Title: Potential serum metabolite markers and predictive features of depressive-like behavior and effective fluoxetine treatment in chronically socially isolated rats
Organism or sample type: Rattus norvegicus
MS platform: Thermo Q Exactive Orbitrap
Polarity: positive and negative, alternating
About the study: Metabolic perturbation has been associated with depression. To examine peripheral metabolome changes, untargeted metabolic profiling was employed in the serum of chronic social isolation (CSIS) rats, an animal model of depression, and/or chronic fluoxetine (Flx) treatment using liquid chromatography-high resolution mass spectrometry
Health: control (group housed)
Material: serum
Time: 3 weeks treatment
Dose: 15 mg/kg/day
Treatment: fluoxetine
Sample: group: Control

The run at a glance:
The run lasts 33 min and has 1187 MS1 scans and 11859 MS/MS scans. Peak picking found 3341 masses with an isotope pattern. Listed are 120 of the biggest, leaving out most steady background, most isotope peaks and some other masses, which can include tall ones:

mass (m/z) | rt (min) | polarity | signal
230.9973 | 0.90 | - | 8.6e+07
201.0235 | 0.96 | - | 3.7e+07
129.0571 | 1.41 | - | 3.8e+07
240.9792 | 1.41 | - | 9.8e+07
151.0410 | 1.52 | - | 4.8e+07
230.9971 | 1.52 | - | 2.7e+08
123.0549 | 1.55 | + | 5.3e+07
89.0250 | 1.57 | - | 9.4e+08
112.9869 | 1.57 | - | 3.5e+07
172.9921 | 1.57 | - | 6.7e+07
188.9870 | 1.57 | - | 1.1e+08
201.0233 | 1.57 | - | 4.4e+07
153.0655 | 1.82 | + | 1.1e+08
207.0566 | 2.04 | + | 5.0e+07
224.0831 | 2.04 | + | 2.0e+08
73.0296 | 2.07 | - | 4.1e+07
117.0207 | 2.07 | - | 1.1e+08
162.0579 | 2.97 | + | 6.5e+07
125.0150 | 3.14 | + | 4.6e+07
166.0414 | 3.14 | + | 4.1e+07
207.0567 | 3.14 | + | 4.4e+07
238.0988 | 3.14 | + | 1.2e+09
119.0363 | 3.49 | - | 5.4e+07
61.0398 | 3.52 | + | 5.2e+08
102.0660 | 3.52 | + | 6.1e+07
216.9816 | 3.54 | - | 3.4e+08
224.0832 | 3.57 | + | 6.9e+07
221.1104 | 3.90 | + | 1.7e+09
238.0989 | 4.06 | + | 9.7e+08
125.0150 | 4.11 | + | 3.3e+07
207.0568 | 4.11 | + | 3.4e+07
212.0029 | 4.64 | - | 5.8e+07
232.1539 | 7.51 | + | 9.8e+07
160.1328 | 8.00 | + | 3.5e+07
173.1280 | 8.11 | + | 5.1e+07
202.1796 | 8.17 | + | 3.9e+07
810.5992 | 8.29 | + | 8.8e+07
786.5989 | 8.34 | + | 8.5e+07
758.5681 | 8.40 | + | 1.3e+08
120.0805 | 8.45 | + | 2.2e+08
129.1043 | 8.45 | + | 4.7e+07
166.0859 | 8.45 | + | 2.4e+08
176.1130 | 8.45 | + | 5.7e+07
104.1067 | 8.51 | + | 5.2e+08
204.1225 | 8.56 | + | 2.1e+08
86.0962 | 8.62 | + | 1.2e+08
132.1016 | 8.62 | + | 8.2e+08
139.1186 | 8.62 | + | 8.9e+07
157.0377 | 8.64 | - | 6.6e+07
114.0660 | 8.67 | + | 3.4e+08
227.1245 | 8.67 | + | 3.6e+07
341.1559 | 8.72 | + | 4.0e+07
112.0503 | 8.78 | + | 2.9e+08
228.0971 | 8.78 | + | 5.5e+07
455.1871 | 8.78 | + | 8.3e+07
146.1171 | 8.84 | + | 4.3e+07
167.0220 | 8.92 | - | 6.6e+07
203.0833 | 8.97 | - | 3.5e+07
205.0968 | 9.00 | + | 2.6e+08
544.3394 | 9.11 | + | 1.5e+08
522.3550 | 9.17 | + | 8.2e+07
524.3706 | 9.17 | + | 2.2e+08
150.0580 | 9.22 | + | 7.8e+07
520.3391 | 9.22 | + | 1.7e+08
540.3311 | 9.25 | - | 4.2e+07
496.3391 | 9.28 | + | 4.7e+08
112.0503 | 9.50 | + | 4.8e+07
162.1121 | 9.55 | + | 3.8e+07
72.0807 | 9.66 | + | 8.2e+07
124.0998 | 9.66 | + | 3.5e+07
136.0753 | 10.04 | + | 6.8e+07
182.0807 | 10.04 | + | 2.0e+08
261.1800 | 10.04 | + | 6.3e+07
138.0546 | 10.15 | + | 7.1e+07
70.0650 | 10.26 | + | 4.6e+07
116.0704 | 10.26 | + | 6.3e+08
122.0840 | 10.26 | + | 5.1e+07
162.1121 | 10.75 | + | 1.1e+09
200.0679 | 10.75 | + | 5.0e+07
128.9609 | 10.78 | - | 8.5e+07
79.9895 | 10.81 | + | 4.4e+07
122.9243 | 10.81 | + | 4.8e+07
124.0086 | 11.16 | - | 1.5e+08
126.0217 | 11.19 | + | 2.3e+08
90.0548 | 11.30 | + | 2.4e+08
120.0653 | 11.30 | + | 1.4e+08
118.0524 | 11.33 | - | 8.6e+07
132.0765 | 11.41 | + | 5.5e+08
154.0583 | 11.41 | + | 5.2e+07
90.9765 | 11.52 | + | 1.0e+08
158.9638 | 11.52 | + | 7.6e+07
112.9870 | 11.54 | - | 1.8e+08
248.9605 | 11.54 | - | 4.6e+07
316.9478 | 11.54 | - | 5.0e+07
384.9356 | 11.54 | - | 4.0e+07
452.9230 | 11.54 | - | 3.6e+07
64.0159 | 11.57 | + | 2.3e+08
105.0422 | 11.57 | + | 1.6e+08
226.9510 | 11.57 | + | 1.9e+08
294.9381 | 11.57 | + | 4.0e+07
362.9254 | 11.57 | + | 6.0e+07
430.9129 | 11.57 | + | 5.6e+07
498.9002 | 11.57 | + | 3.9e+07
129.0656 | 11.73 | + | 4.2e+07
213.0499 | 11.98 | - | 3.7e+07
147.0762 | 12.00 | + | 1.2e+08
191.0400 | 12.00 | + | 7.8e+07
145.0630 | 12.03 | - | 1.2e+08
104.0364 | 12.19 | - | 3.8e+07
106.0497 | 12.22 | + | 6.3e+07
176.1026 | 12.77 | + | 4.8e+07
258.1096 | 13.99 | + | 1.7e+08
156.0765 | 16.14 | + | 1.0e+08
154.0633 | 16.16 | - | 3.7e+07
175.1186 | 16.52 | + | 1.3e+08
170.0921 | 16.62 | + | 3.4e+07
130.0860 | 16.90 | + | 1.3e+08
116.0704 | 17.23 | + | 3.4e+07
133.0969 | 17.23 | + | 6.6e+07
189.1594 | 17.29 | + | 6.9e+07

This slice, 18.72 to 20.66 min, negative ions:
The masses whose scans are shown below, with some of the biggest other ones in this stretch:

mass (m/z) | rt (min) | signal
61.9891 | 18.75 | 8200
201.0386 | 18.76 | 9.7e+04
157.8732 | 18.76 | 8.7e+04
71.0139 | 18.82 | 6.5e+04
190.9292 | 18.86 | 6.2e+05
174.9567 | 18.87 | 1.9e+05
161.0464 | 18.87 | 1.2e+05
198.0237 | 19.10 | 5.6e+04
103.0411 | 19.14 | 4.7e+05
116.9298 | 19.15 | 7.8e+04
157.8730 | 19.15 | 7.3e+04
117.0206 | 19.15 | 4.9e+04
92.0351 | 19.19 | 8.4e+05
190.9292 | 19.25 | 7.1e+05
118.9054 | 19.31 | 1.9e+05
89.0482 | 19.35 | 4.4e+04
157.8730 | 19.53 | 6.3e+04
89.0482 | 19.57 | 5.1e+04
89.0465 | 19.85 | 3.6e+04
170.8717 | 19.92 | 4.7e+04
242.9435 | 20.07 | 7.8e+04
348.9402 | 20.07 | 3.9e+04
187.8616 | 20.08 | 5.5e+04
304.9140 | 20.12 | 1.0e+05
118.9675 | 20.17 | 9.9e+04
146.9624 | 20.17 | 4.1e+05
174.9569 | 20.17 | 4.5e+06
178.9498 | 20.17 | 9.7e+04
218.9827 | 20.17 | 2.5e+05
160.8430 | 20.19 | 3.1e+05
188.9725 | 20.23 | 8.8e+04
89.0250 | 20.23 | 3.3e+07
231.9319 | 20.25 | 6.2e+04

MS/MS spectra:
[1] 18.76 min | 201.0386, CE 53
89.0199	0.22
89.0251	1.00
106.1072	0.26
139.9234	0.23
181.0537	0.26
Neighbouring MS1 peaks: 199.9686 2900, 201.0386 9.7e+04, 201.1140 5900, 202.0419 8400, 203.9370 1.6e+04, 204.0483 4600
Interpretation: Best ion formula, uncertain: C7H6N4NaO2-. This ion alone may not settle the call. Confidence 0.81.

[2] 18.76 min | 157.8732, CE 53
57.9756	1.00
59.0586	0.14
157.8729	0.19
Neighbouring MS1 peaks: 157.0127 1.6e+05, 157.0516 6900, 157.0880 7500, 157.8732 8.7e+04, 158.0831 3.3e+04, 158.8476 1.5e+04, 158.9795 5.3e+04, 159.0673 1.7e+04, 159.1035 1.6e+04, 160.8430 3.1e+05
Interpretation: Likely inorganic or metal-containing ion. This scan alone may not settle the call. Confidence 0.78.

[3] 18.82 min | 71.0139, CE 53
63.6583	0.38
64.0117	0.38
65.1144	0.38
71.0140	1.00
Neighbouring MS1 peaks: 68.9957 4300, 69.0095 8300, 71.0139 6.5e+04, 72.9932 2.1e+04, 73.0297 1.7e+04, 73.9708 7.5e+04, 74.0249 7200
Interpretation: Best ion formula, uncertain: C3H3O2-. This ion alone may not settle the call. Some main peaks are unassigned, so the spectrum may be mixed.

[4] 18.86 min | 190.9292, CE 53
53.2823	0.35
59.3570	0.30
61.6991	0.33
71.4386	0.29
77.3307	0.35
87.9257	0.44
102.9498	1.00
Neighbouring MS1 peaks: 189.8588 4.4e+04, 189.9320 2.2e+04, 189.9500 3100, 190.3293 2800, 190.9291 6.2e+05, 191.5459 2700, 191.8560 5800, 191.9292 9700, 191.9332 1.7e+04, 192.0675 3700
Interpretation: Likely inorganic or metal-containing ion. This scan alone may not settle the call. Confidence 0.78.

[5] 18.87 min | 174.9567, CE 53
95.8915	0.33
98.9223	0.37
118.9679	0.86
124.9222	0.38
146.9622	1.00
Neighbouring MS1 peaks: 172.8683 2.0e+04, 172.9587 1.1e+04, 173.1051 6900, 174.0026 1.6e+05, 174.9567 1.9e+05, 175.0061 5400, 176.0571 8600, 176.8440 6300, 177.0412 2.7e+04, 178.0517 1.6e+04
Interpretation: Likely inorganic or metal-containing ion. Confidence 0.65.

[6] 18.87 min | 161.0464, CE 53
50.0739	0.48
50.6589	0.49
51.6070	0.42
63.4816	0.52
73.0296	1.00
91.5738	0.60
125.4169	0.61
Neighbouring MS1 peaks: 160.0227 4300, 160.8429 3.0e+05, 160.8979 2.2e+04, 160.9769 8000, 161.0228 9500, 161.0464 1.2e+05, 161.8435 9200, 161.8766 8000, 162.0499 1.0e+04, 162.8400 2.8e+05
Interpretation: Best ion formula, uncertain: C7H5N4O-. This ion alone may not settle the call. The spectrum may be mixed.

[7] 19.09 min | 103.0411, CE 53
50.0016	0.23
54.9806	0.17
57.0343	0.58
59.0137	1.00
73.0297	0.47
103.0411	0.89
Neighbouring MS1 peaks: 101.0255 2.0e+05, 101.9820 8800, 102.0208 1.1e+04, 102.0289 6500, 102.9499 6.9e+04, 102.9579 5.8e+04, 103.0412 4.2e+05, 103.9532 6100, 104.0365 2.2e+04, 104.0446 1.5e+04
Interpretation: Formula: undetermined. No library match.

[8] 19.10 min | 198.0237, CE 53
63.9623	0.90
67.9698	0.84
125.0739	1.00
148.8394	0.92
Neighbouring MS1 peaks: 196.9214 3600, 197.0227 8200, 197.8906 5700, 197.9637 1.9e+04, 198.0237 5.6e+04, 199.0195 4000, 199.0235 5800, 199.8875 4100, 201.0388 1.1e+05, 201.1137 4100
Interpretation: Likely inorganic or metal-containing ion. Confidence 0.65.

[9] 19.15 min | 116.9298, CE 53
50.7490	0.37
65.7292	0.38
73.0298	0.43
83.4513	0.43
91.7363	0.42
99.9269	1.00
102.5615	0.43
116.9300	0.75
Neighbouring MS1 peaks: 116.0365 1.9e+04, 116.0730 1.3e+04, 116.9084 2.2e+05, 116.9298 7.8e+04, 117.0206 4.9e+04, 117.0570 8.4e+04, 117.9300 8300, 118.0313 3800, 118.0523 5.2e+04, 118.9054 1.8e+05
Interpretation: Likely inorganic or metal-containing ion. This scan alone may not settle the call. Confidence 0.78. The spectrum may be mixed.

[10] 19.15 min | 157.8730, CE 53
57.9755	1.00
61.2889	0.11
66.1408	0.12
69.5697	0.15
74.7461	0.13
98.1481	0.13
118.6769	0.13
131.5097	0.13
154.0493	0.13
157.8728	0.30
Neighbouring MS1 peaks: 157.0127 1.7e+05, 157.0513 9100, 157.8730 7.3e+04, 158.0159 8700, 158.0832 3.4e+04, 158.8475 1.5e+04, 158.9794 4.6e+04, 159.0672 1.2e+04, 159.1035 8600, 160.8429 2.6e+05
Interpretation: Likely inorganic or metal-containing ion. This scan alone may not settle the call. Confidence 0.78.

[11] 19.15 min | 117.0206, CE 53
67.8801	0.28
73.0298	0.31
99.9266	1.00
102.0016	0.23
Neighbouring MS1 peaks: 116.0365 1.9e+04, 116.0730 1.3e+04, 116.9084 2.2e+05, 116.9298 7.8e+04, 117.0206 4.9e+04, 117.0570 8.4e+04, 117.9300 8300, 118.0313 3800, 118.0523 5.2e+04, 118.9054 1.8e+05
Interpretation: Best ion formula, uncertain: C5HN4-. This ion alone may not settle the call. Some main peaks are unassigned, so the spectrum may be mixed. The spectrum may be mixed.

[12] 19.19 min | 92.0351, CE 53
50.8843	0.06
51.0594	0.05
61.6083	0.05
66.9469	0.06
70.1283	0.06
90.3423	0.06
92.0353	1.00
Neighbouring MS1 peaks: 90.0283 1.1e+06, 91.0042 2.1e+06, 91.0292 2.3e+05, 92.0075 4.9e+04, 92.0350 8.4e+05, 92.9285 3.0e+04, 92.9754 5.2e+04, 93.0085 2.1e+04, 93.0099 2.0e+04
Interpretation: Best ion formula, uncertain: C2H6NO3-. This scan alone may not settle the call.

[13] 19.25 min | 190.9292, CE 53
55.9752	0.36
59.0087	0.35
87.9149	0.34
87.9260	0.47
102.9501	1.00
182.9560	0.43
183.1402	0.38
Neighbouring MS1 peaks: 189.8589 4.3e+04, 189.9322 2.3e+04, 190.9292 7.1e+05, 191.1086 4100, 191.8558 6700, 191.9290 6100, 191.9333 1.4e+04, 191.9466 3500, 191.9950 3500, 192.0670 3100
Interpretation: Likely inorganic or metal-containing ion. Confidence 0.65.

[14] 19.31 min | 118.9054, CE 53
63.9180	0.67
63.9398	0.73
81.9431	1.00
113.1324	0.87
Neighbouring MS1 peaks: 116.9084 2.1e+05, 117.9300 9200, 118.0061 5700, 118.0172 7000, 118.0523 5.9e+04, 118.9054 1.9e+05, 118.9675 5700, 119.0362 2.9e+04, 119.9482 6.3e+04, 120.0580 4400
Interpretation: Likely inorganic or metal-containing ion. Confidence 0.65.

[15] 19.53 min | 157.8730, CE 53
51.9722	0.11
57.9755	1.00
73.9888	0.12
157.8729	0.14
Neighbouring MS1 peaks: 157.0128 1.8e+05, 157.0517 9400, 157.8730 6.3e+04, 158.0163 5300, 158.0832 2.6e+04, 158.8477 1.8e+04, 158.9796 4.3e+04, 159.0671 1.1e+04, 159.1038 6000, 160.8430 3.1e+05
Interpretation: Likely inorganic or metal-containing ion. This scan alone may not settle the call. Confidence 0.78.

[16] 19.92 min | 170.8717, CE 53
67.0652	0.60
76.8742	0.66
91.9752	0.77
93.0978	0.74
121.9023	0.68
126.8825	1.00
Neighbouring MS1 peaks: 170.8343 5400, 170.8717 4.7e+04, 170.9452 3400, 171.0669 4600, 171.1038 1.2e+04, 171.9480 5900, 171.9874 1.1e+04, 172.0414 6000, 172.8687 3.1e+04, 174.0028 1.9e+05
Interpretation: Likely inorganic or metal-containing ion. Confidence 0.65.

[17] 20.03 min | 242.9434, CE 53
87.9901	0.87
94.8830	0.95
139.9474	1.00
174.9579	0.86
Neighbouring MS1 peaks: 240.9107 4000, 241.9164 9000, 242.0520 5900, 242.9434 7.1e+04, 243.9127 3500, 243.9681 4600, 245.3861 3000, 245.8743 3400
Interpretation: Likely inorganic or metal-containing ion. Confidence 0.65.

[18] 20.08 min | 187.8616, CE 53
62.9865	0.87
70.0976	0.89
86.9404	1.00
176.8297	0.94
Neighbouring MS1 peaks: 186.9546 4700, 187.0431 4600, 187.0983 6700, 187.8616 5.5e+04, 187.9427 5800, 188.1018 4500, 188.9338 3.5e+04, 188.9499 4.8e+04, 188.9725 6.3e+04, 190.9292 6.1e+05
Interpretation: Likely inorganic or metal-containing ion. Confidence 0.65.

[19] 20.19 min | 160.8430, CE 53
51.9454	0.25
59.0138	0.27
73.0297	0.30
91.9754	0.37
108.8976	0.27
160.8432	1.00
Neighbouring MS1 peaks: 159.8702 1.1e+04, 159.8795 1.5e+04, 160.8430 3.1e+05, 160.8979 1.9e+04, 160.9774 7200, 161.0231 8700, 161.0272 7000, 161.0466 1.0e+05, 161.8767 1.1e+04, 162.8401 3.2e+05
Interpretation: Likely inorganic or metal-containing ion. Confidence 0.65.

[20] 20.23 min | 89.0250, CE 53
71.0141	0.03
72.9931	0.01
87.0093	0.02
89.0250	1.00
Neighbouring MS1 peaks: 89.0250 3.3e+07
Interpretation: C3H5O3-; most likely C3H6O3 as [M-H]-. No structure assigned. Confidence 0.84.
Peak assignments: m/z 71.0141 C3H3O2- loss of H2O | m/z 72.9931 C2HO3- loss of CH4 | m/z 89.0250 precursor
Chance of each structure for C3H6O3 [M-H]-: 0.17 Lactic acid, CC(O)C(=O)O | 0.08 1,1-dihydroxypropan-2-one, CC(=O)C(O)O | 0.06 Dihydroxyacetone, O=C(CO)CO | 0.05 prop-2-ene-1,1,2-triol, C=C(O)C(O)O | 0.04 3,3-dihydroxypropanal, O=CCC(O)O | 0.60 something else

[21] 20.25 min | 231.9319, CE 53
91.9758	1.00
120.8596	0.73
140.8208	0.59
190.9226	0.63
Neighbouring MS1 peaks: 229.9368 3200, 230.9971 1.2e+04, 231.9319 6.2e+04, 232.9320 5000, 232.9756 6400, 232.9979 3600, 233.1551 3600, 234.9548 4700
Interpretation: Likely inorganic or metal-containing ion. Confidence 0.65.

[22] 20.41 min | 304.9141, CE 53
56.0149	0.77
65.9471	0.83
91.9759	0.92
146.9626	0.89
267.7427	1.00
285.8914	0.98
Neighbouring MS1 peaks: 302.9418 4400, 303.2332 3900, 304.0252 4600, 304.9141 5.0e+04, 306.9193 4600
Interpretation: Likely inorganic or metal-containing ion. Confidence 0.65.

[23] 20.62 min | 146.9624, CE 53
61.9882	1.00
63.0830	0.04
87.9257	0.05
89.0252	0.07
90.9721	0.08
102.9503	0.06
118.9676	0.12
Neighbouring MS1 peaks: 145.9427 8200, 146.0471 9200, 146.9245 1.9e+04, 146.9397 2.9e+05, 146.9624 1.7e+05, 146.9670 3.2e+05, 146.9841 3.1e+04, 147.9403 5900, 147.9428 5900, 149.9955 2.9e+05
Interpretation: Formula: undetermined. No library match. The spectrum may be mixed.

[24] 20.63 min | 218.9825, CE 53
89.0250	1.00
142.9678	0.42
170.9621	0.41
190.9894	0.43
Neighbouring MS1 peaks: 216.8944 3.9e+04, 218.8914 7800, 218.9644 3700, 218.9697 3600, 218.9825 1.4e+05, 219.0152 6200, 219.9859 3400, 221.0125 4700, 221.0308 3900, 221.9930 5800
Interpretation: Likely inorganic or metal-containing ion. Confidence 0.80.

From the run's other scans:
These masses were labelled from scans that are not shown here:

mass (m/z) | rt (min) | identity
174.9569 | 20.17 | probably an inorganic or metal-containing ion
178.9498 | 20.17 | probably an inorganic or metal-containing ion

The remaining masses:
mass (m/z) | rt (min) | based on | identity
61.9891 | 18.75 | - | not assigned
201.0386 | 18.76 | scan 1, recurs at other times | tentatively C7H6N4NaO2- (perhaps background, or a peak's tail)
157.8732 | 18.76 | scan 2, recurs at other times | probably an inorganic or metal-containing ion (perhaps background, or a peak's tail)
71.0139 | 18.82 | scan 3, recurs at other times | tentatively C3H3O2- (the spectrum may be mixed) (perhaps background, or a peak's tail)
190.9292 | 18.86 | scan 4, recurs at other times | probably an inorganic or metal-containing ion (perhaps background, or a peak's tail)
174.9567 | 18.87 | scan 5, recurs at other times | probably an inorganic or metal-containing ion (perhaps background, or a peak's tail)
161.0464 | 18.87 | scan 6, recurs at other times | tentatively C7H5N4O- (the spectrum may be mixed) (perhaps background, or a peak's tail)
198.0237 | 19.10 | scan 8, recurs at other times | probably an inorganic or metal-containing ion (perhaps background, or a peak's tail)
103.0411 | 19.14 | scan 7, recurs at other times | not assigned (perhaps background, or a peak's tail)
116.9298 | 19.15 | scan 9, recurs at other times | probably an inorganic or metal-containing ion (perhaps background, or a peak's tail)
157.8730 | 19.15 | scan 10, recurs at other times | probably an inorganic or metal-containing ion (perhaps background, or a peak's tail)
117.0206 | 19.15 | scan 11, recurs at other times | tentatively C5HN4- (the spectrum may be mixed) (perhaps background, or a peak's tail)
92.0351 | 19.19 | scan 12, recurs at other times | tentatively C2H6NO3- (perhaps background, or a peak's tail)
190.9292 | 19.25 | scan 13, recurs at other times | probably an inorganic or metal-containing ion (perhaps background, or a peak's tail)
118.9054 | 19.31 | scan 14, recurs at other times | probably an inorganic or metal-containing ion (perhaps background, or a peak's tail)
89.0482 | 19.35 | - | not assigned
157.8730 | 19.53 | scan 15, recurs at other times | probably an inorganic or metal-containing ion (perhaps background, or a peak's tail)
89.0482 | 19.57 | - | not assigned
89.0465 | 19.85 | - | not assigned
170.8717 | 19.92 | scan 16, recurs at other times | probably an inorganic or metal-containing ion (perhaps background, or a peak's tail)
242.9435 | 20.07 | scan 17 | probably an inorganic or metal-containing ion
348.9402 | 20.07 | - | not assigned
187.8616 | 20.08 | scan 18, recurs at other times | probably an inorganic or metal-containing ion (perhaps background, or a peak's tail)
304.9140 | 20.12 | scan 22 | probably an inorganic or metal-containing ion
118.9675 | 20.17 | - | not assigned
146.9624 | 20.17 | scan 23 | not assigned
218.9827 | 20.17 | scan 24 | probably an inorganic or metal-containing ion
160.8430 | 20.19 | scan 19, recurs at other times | probably an inorganic or metal-containing ion (perhaps background, or a peak's tail)
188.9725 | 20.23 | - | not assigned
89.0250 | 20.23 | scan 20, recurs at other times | probably C3H6O3 [M-H]- (perhaps background, or a peak's tail)
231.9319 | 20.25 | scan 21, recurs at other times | probably an inorganic or metal-containing ion (perhaps background, or a peak's tail)